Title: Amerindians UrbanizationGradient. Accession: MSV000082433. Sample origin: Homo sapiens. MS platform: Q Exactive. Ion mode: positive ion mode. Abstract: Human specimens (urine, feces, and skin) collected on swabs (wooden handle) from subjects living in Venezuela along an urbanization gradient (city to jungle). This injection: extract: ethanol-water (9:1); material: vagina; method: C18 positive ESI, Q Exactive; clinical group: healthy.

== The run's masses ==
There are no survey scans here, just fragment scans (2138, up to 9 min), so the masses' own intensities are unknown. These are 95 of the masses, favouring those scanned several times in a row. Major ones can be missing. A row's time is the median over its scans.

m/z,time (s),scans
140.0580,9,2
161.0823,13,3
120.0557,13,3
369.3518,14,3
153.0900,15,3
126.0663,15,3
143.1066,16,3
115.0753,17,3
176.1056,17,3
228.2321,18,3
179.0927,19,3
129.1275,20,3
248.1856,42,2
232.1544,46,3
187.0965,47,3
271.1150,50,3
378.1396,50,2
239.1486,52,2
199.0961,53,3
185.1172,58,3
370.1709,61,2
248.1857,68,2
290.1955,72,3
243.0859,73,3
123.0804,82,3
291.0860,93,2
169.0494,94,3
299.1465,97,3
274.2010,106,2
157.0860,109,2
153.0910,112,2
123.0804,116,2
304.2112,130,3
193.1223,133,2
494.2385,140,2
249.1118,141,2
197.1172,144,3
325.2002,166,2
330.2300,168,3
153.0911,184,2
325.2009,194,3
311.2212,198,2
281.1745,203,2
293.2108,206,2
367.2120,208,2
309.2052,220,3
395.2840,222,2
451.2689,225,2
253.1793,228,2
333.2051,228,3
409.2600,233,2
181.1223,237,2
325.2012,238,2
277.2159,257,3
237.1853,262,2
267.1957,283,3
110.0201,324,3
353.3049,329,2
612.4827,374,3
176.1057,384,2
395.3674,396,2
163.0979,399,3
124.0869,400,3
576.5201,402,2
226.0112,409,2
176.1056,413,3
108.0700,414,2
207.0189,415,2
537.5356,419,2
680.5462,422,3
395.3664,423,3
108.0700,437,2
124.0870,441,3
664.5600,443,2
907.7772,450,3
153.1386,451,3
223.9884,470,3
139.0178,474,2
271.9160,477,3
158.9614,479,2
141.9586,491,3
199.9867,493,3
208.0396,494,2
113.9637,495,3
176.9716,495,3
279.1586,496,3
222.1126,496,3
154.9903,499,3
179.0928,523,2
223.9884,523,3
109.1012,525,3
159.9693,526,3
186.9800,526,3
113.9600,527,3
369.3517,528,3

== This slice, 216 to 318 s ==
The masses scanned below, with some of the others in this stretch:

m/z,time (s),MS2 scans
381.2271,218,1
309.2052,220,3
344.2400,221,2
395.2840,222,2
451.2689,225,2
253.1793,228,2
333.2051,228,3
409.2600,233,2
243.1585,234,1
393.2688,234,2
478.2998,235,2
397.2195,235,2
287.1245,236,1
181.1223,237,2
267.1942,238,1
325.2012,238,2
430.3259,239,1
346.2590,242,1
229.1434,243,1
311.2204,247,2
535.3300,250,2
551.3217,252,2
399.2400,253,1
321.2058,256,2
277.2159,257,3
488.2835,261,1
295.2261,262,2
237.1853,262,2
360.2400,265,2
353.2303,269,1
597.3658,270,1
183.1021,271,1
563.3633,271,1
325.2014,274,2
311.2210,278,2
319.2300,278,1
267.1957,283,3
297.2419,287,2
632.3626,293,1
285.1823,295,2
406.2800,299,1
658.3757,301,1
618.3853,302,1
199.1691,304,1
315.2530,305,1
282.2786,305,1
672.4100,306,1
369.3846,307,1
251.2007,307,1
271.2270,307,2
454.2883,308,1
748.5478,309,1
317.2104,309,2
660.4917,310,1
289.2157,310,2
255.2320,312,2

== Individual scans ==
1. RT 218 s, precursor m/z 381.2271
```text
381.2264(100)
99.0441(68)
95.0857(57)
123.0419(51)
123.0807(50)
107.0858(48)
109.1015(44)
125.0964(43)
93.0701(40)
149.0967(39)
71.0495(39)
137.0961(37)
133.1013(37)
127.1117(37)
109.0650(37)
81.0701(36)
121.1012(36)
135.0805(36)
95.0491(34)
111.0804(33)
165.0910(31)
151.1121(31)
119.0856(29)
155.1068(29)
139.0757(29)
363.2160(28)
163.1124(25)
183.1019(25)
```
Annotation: Best ion formula, uncertain: C21H33O6+.
Assigned peaks:
  381.2264 C21H33O6+ precursor
  363.2160 C21H31O5+
  183.1019 C10H15O3+
  165.0910 C10H13O2+
  163.1124 C11H15O+
  155.1068 C9H15O2+
  151.1121 C10H15O+
  149.0967 C10H13O+
  139.0757 C8H11O2+
  137.0961 C9H13O+
  135.0805 C9H11O+
  127.1117 C8H15O+
  119.0856 C9H11+
  111.0804 C7H11O+
  109.1015 C8H13+
  109.0650 C7H9O+
  107.0858 C8H11+
  99.0441 C5H7O2+
  95.0857 C7H11+
  95.0491 C6H7O+
  93.0701 C7H9+
  81.0701 C6H9+
  71.0495 C4H7O+

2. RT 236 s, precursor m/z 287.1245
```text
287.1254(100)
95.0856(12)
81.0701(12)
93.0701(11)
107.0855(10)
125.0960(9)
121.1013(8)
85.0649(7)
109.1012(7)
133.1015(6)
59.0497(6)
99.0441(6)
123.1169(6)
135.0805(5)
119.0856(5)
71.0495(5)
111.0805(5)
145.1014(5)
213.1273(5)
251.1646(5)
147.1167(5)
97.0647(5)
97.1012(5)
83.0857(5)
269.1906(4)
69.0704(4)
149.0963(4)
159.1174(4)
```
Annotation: Best ion formula, uncertain: C15H20NaO4+. This spectrum alone may not be enough to confirm it.
Assigned peaks:
  287.1254 C15H20NaO4+ precursor
  213.1273 C15H17O+
  159.1174 C12H15+
  149.0963 C10H13O+
  147.1167 C11H15+
  145.1014 C11H13+
  135.0805 C9H11O+
  123.1169 C9H15+
  119.0856 C9H11+
  111.0805 C7H11O+
  109.1012 C8H13+
  107.0855 C8H11+
  99.0441 C5H7O2+
  97.1012 C7H13+
  97.0647 C6H9O+
  95.0856 C7H11+
  93.0701 C7H9+
  85.0649 C5H9O+
  83.0857 C6H11+
  81.0701 C6H9+
  71.0495 C4H7O+
  69.0704 C5H9+
  59.0497 C3H7O+

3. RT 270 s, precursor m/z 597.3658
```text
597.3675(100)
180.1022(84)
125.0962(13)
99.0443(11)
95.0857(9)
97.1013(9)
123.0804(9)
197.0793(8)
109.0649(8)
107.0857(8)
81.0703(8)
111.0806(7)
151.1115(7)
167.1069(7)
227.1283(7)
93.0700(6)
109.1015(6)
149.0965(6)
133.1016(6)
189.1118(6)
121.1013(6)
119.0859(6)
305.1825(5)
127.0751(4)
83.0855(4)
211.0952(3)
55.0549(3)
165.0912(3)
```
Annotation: [M+H]+ of C33H48N4O6; best candidate, uncertain: Stercobilinogen, CCC1C(=O)NC(Cc2[nH]c(Cc3[nH]c(CC4NC(=O)C(C)C4CC)c(C)c3CCC(=O)O)c(CCC(=O)O)c2C)C1C. This scan alone may not settle the call.
Assigned peaks:
  597.3675 C33H49N4O6+ precursor
  305.1825 C12H25N4O5+
  197.0793 C8H11N3O3+•
  189.1118 C9H17O4+
  180.1022 C10H14NO2+
  167.1069 C10H15O2+
  151.1115 C10H15O+
  149.0965 C10H13O+
  127.0751 C7H11O2+
  119.0859 C9H11+
  111.0806 C7H11O+
  109.1015 C8H13+
  109.0649 C7H9O+
  107.0857 C8H11+
  99.0443 C5H7O2+
  97.1013 C7H13+
  95.0857 C7H11+
  93.0700 C7H9+
  83.0855 C6H11+
  81.0703 C6H9+
Ranked candidates for C33H48N4O6 [M+H]+:
  Stercobilinogen, CCC1C(=O)NC(Cc2[nH]c(Cc3[nH]c(CC4NC(=O)C(C)C4CC)c(C)c3CCC(=O)O)c(CCC(=O)O)c2C)C1C 0.66
  other 0.34

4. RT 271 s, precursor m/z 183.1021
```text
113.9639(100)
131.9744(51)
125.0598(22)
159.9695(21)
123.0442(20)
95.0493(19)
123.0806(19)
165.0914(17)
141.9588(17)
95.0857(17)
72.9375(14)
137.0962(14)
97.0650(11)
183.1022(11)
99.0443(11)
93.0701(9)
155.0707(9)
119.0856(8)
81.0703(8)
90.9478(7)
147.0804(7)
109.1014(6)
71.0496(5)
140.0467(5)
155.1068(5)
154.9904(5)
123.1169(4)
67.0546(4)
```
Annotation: Likely formula C10H14O3 ([M+H]+, ion C10H15O3+). Much of the strong signal is not assigned to this ion.

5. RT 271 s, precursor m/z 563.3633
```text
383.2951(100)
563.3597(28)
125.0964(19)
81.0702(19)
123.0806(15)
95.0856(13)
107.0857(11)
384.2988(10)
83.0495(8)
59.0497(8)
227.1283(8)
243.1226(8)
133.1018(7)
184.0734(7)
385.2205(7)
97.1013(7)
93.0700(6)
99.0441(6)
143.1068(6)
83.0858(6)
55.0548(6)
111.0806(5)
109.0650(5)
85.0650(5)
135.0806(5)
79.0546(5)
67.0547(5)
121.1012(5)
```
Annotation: Low-mass fragments fit 109.0650 C7H9O+, 107.0857 C8H11+, 97.1013 C7H13+, 95.0856 C7H11+, 93.0700 C7H9+, 83.0858 C6H11+, 83.0495 C5H7O+, 81.0702 C6H9+, 59.0497 C3H7O+, 55.0548 C4H7+. No confident formula. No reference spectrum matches.

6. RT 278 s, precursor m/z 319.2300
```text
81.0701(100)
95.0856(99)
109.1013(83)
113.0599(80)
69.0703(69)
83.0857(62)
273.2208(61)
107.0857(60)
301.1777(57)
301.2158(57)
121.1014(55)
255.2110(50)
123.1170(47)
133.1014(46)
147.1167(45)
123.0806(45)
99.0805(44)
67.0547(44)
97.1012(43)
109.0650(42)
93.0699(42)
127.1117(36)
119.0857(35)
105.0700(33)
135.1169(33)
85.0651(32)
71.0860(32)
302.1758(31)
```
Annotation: Formula candidates: C17H35O3S+ 0.89. If right, neutral C17H34O3S, [M+H]+. If C17H35O3S+: assigned product ions: 147.1167 C11H15+, 135.1169 C10H15+, 127.1117 C8H15O+, 123.1170 C9H15+, 119.0857 C9H11+, 113.0599 C6H9O2+, 109.1013 C8H13+, 109.0650 C7H9O+, 107.0857 C8H11+, 105.0700 C8H9+, 99.0805 C6H11O+, 97.1012 C7H13+, 95.0856 C7H11+, 93.0699 C7H9+, 85.0651 C5H9O+, 83.0857 C6H11+, 81.0701 C6H9+, 71.0860 C5H11+, 69.0703 C5H9+, 67.0547 C5H7+. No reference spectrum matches.

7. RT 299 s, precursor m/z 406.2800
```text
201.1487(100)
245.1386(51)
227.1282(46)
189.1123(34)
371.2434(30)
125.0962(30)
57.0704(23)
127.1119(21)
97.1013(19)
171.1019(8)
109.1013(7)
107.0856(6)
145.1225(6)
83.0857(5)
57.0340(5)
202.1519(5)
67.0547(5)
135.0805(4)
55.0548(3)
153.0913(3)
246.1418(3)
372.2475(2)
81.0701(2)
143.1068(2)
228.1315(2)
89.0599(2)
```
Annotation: Best ion formula, uncertain: C20H40NO7+.
Assigned peaks:
  371.2434 C20H35O6+
  245.1386 C12H21O5+
  201.1487 C11H21O3+
  189.1123 C9H17O4+
  171.1019 C9H15O3+
  145.1225 C8H17O2+
  127.1119 C8H15O+
  109.1013 C8H13+
  107.0856 C8H11+
  97.1013 C7H13+
  83.0857 C6H11+
  67.0547 C5H7+
  57.0704 C4H9+
  57.0340 C3H5O+

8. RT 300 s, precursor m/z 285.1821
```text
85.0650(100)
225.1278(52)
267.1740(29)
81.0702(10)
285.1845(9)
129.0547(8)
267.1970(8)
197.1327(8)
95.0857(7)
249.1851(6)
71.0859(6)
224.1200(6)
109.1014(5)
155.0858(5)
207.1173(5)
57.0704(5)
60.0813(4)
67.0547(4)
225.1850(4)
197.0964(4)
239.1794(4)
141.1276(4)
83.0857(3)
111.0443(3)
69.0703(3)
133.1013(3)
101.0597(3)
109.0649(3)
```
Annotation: Best ion formula, uncertain: C19H25O2+.
Assigned peaks:
  285.1845 C19H25O2+ precursor
  267.1740 C19H23O+
  225.1278 C16H17O+
  207.1173 C16H15+
  197.1327 C15H17+
  155.0858 C12H11+
  109.1014 C8H13+
  95.0857 C7H11+
  85.0650 C5H9O+
  81.0702 C6H9+
  71.0859 C5H11+
  57.0704 C4H9+

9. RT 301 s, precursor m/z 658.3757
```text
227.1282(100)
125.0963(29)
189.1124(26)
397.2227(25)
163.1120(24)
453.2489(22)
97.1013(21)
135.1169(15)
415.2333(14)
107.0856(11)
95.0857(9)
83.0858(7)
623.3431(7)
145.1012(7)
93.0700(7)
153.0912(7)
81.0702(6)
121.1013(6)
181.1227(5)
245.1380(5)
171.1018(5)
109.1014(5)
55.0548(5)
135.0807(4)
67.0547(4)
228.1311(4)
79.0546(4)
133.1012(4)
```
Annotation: Low-mass fragments fit 145.1012 C11H13+, 135.1169 C10H15+, 107.0856 C8H11+, 97.1013 C7H13+, 95.0857 C7H11+, 93.0700 C7H9+, 83.0858 C6H11+, 81.0702 C6H9+. No confident formula. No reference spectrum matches.

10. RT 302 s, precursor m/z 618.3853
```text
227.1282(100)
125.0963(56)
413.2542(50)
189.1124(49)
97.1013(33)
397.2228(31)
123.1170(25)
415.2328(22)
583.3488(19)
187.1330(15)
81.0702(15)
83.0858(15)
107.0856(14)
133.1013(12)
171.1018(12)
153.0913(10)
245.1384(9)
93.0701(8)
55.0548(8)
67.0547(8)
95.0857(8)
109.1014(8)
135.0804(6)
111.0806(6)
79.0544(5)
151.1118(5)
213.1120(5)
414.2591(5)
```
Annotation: Best ion formula, uncertain: C31H56NO11+.
Assigned peaks:
  583.3488 C31H51O10+
  415.2328 C21H35O8+
  413.2542 C22H37O7+
  397.2228 C21H33O7+
  245.1384 C12H21O5+
  227.1282 C12H19O4+
  213.1120 C11H17O4+
  189.1124 C9H17O4+
  187.1330 C10H19O3+
  171.1018 C9H15O3+
  153.0913 C9H13O2+
  151.1118 C10H15O+
  135.0804 C9H11O+
  123.1170 C9H15+
  111.0806 C7H11O+
  109.1014 C8H13+
  107.0856 C8H11+
  97.1013 C7H13+
  95.0857 C7H11+
  93.0701 C7H9+
  83.0858 C6H11+
  81.0702 C6H9+
  79.0544 C6H7+
  67.0547 C5H7+
  55.0548 C4H7+

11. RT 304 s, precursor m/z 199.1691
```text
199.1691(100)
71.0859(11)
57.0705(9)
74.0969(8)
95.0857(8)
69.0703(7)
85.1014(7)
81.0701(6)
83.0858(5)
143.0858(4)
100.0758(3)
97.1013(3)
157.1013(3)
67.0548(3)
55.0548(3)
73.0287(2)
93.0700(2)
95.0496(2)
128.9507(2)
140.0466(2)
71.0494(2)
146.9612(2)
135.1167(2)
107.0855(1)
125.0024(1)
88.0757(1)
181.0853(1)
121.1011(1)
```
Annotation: Likely formula C12H22O2 ([M+H]+, ion C12H23O2+).
Assigned peaks:
  199.1691 C12H23O2+ precursor
  135.1167 C10H15+
  107.0855 C8H11+
  97.1013 C7H13+
  95.0857 C7H11+
  95.0496 C6H7O+
  93.0700 C7H9+
  85.1014 C6H13+
  83.0858 C6H11+
  81.0701 C6H9+
  73.0287 C3H5O2+
  71.0859 C5H11+
  71.0494 C4H7O+
  69.0703 C5H9+
  67.0548 C5H7+
  57.0705 C4H9+
  55.0548 C4H7+

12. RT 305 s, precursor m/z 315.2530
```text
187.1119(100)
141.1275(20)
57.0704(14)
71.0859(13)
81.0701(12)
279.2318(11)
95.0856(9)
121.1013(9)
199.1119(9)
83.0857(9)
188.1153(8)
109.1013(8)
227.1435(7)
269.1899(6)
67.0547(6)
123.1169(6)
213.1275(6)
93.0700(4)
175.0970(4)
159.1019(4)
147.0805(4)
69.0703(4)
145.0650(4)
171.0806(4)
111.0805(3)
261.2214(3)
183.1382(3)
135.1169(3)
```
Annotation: Likely formula C18H34O4 ([M+H]+, ion C18H35O4+).

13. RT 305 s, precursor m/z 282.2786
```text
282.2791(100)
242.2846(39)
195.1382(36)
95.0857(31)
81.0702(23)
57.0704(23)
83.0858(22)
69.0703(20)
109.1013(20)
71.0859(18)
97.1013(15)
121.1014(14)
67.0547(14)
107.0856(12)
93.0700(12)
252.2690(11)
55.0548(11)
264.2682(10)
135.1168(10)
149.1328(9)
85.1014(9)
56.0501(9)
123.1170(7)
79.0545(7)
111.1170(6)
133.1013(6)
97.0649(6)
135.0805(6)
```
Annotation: Best ion formula, uncertain: C18H36NO+.
Assigned peaks:
  282.2791 C18H36NO+ precursor
  264.2682 C18H34N+
  252.2690 C17H34N+
  149.1328 C11H17+
  135.1168 C10H15+
  123.1170 C9H15+
  111.1170 C8H15+
  109.1013 C8H13+
  107.0856 C8H11+
  97.1013 C7H13+
  97.0649 C6H9O+
  95.0857 C7H11+
  93.0700 C7H9+
  85.1014 C6H13+
  83.0858 C6H11+
  81.0702 C6H9+
  79.0545 C6H7+
  71.0859 C5H11+
  69.0703 C5H9+
  67.0547 C5H7+
  57.0704 C4H9+
  56.0501 C3H6N+
  55.0548 C4H7+

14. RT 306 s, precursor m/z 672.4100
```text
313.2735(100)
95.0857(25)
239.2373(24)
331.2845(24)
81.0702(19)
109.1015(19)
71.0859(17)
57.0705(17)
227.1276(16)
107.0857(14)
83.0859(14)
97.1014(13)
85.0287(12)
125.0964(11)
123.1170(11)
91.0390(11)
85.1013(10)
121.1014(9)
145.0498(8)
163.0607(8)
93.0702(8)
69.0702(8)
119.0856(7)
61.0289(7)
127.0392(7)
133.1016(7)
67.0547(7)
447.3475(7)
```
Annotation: Low-mass fragments fit 127.0392 C6H7O3+, 123.1170 C9H15+, 119.0856 C9H11+, 109.1015 C8H13+, 107.0857 C8H11+, 97.1014 C7H13+, 95.0857 C7H11+, 93.0702 C7H9+, 91.0390 C3H7O3+, 85.1013 C6H13+, 85.0287 C4H5O2+, 83.0859 C6H11+, 81.0702 C6H9+, 71.0859 C5H11+, 69.0702 C5H9+, 67.0547 C5H7+, 61.0289 C2H5O2+, 57.0705 C4H9+. Formula candidates: C38H58NO9+ 0.39. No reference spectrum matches.

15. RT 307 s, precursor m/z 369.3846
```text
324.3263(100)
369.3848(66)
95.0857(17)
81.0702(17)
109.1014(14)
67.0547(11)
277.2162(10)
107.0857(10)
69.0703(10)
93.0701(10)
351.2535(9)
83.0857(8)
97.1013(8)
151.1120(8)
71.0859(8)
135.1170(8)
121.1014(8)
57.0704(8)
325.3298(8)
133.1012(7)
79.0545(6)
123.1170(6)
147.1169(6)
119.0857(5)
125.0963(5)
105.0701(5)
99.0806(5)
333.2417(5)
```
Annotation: Tentatively Stearamidopropyl dimethylamine, CCCCCCCCCCCCCCCCCC(=O)NCCCN(C)C or a related isomer (C23H48N2O, [M+H]+). Likely class: Fatty Acyls.
Assigned peaks:
  369.3848 C23H49N2O+ precursor
  324.3263 C21H42NO+
  151.1120 C10H15O+
  147.1169 C11H15+
  135.1170 C10H15+
  123.1170 C9H15+
  119.0857 C9H11+
  109.1014 C8H13+
  107.0857 C8H11+
  105.0701 C8H9+
  99.0806 C6H11O+
  97.1013 C7H13+
  95.0857 C7H11+
  93.0701 C7H9+
  83.0857 C6H11+
  81.0702 C6H9+
  79.0545 C6H7+
  71.0859 C5H11+
  69.0703 C5H9+
  67.0547 C5H7+
  57.0704 C4H9+

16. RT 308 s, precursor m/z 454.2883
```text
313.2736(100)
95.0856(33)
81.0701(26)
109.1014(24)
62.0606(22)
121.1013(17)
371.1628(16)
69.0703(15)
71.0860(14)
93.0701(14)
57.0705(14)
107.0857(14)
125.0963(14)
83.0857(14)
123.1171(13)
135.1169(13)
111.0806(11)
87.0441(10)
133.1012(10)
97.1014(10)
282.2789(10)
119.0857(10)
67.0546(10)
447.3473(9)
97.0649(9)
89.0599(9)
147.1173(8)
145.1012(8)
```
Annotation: Low-mass fragments fit 147.1173 C11H15+, 145.1012 C11H13+, 135.1169 C10H15+, 123.1171 C9H15+, 119.0857 C9H11+, 109.1014 C8H13+, 107.0857 C8H11+, 97.1014 C7H13+, 95.0856 C7H11+, 93.0701 C7H9+, 89.0599 C4H9O2+, 87.0441 C4H7O2+, 83.0857 C6H11+, 81.0701 C6H9+, 71.0860 C5H11+, 69.0703 C5H9+, 67.0546 C5H7+, 62.0606 C2H8NO+, 57.0705 C4H9+. No confident formula. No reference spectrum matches.

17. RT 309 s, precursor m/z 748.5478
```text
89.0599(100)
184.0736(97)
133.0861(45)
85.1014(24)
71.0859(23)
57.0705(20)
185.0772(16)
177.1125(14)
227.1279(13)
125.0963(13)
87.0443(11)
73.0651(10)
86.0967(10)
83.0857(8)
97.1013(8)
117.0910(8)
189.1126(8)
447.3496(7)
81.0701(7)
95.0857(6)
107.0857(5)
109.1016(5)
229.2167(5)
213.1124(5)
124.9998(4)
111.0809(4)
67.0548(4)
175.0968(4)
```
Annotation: Formula candidates: C40H79NO9P+ 0.72. If right, neutral C40H78NO9P, [M+H]+. If C40H79NO9P+: peaks explained: 229.2167 C14H29O2+, 227.1279 C12H19O4+, 213.1124 C11H17O4+, 189.1126 C9H17O4+, 184.0736 C5H15NO4P+, 124.9998 C2H6O4P+, 117.0910 C6H13O2+, 111.0809 C7H11O+, 109.1016 C8H13+, 107.0857 C8H11+, 97.1013 C7H13+, 95.0857 C7H11+, 87.0443 C4H7O2+, 86.0967 C5H12N+, 85.1014 C6H13+, 83.0857 C6H11+, 81.0701 C6H9+, 73.0651 C4H9O+, 71.0859 C5H11+, 67.0548 C5H7+, 57.0705 C4H9+. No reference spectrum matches.

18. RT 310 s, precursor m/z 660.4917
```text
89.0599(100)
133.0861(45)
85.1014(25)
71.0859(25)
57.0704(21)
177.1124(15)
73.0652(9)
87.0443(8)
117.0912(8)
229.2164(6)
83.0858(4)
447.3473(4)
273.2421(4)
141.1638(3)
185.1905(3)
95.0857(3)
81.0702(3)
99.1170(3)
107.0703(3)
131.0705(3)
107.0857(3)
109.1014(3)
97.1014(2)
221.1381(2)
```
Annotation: Tentatively CCCCCCCCCCOCCOCCOCCOCCOCCOCCOCCOCCOCCOCCOCCO or a related isomer (C32H66O12, [M+NH4]+). Likely class: Organooxygen compounds.
Assigned peaks:
  229.2164 C14H29O2+
  177.1124 C8H17O4+
  117.0912 C6H13O2+
  89.0599 C4H9O2+
  87.0443 C4H7O2+
  85.1014 C6H13+
  83.0858 C6H11+
  73.0652 C4H9O+
  71.0859 C5H11+
  57.0704 C4H9+

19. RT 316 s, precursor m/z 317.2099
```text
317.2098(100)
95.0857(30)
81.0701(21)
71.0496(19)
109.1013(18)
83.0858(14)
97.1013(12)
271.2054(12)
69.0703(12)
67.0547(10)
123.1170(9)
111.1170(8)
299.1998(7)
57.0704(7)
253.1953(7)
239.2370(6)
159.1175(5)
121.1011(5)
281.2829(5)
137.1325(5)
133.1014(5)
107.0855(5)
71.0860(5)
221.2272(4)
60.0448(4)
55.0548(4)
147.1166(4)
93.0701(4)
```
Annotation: Likely formula C20H28O3 ([M+H]+, ion C20H29O3+). Likely class: Prenol lipids. This scan alone may not settle the call.
Assigned peaks:
  317.2098 C20H29O3+ precursor
  299.1998 C20H27O2+
  271.2054 C19H27O+
  253.1953 C19H25+
  159.1175 C12H15+
  147.1166 C11H15+
  137.1325 C10H17+
  123.1170 C9H15+
  111.1170 C8H15+
  109.1013 C8H13+
  107.0855 C8H11+
  97.1013 C7H13+
  95.0857 C7H11+
  93.0701 C7H9+
  83.0858 C6H11+
  81.0701 C6H9+
  71.0860 C5H11+
  71.0496 C4H7O+
  69.0703 C5H9+
  67.0547 C5H7+
  57.0704 C4H9+
  55.0548 C4H7+

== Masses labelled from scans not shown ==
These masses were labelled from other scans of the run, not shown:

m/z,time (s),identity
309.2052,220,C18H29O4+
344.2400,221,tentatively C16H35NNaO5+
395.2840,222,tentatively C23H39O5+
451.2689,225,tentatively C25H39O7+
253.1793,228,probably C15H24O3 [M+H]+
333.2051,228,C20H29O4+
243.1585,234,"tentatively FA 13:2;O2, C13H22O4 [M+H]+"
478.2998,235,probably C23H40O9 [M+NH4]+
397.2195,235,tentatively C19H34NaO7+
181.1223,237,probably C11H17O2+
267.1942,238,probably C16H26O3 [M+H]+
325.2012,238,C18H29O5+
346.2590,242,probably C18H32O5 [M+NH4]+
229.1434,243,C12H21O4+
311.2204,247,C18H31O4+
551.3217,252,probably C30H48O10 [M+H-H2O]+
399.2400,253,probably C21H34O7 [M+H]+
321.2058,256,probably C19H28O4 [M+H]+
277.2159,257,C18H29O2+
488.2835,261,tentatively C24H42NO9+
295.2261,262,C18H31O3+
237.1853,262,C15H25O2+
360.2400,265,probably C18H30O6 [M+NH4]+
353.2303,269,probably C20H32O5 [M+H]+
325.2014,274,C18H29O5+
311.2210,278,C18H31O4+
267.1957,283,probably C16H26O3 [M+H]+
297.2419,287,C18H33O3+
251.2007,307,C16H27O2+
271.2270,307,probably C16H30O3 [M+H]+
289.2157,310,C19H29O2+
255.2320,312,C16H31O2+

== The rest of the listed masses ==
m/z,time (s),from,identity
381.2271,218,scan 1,tentatively C21H33O6+
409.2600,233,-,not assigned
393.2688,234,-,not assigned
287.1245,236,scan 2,tentatively C15H20NaO4+
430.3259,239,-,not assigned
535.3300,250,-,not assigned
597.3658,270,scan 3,"tentatively Stercobilinogen, C33H48N4O6 [M+H]+"
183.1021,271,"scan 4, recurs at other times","probably C10H14O3 [M+H]+ (the spectrum may be mixed) (perhaps background, or a peak's tail)"
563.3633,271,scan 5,not assigned
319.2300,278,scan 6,not assigned
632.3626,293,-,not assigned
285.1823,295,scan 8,tentatively C19H25O2+
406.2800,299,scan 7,tentatively C20H40NO7+
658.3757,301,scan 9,not assigned
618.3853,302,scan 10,tentatively C31H56NO11+
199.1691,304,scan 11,probably C12H22O2 [M+H]+
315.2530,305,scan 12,probably C18H34O4 [M+H]+
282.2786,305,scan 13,tentatively C18H36NO+
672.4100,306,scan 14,not assigned
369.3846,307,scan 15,"tentatively Stearamidopropyl dimethylamine or an isomer, C23H48N2O [M+H]+, usually a lab contaminant"
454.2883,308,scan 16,not assigned
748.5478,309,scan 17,not assigned
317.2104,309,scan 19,probably C20H28O3 [M+H]+
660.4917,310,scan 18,"tentatively CCCCCCCCCCOCCOCCOCCOCCOCCOCCOCCOCCOCCOCCOCCO or an isomer, C32H66O12 [M+NH4]+, usually a lab contaminant"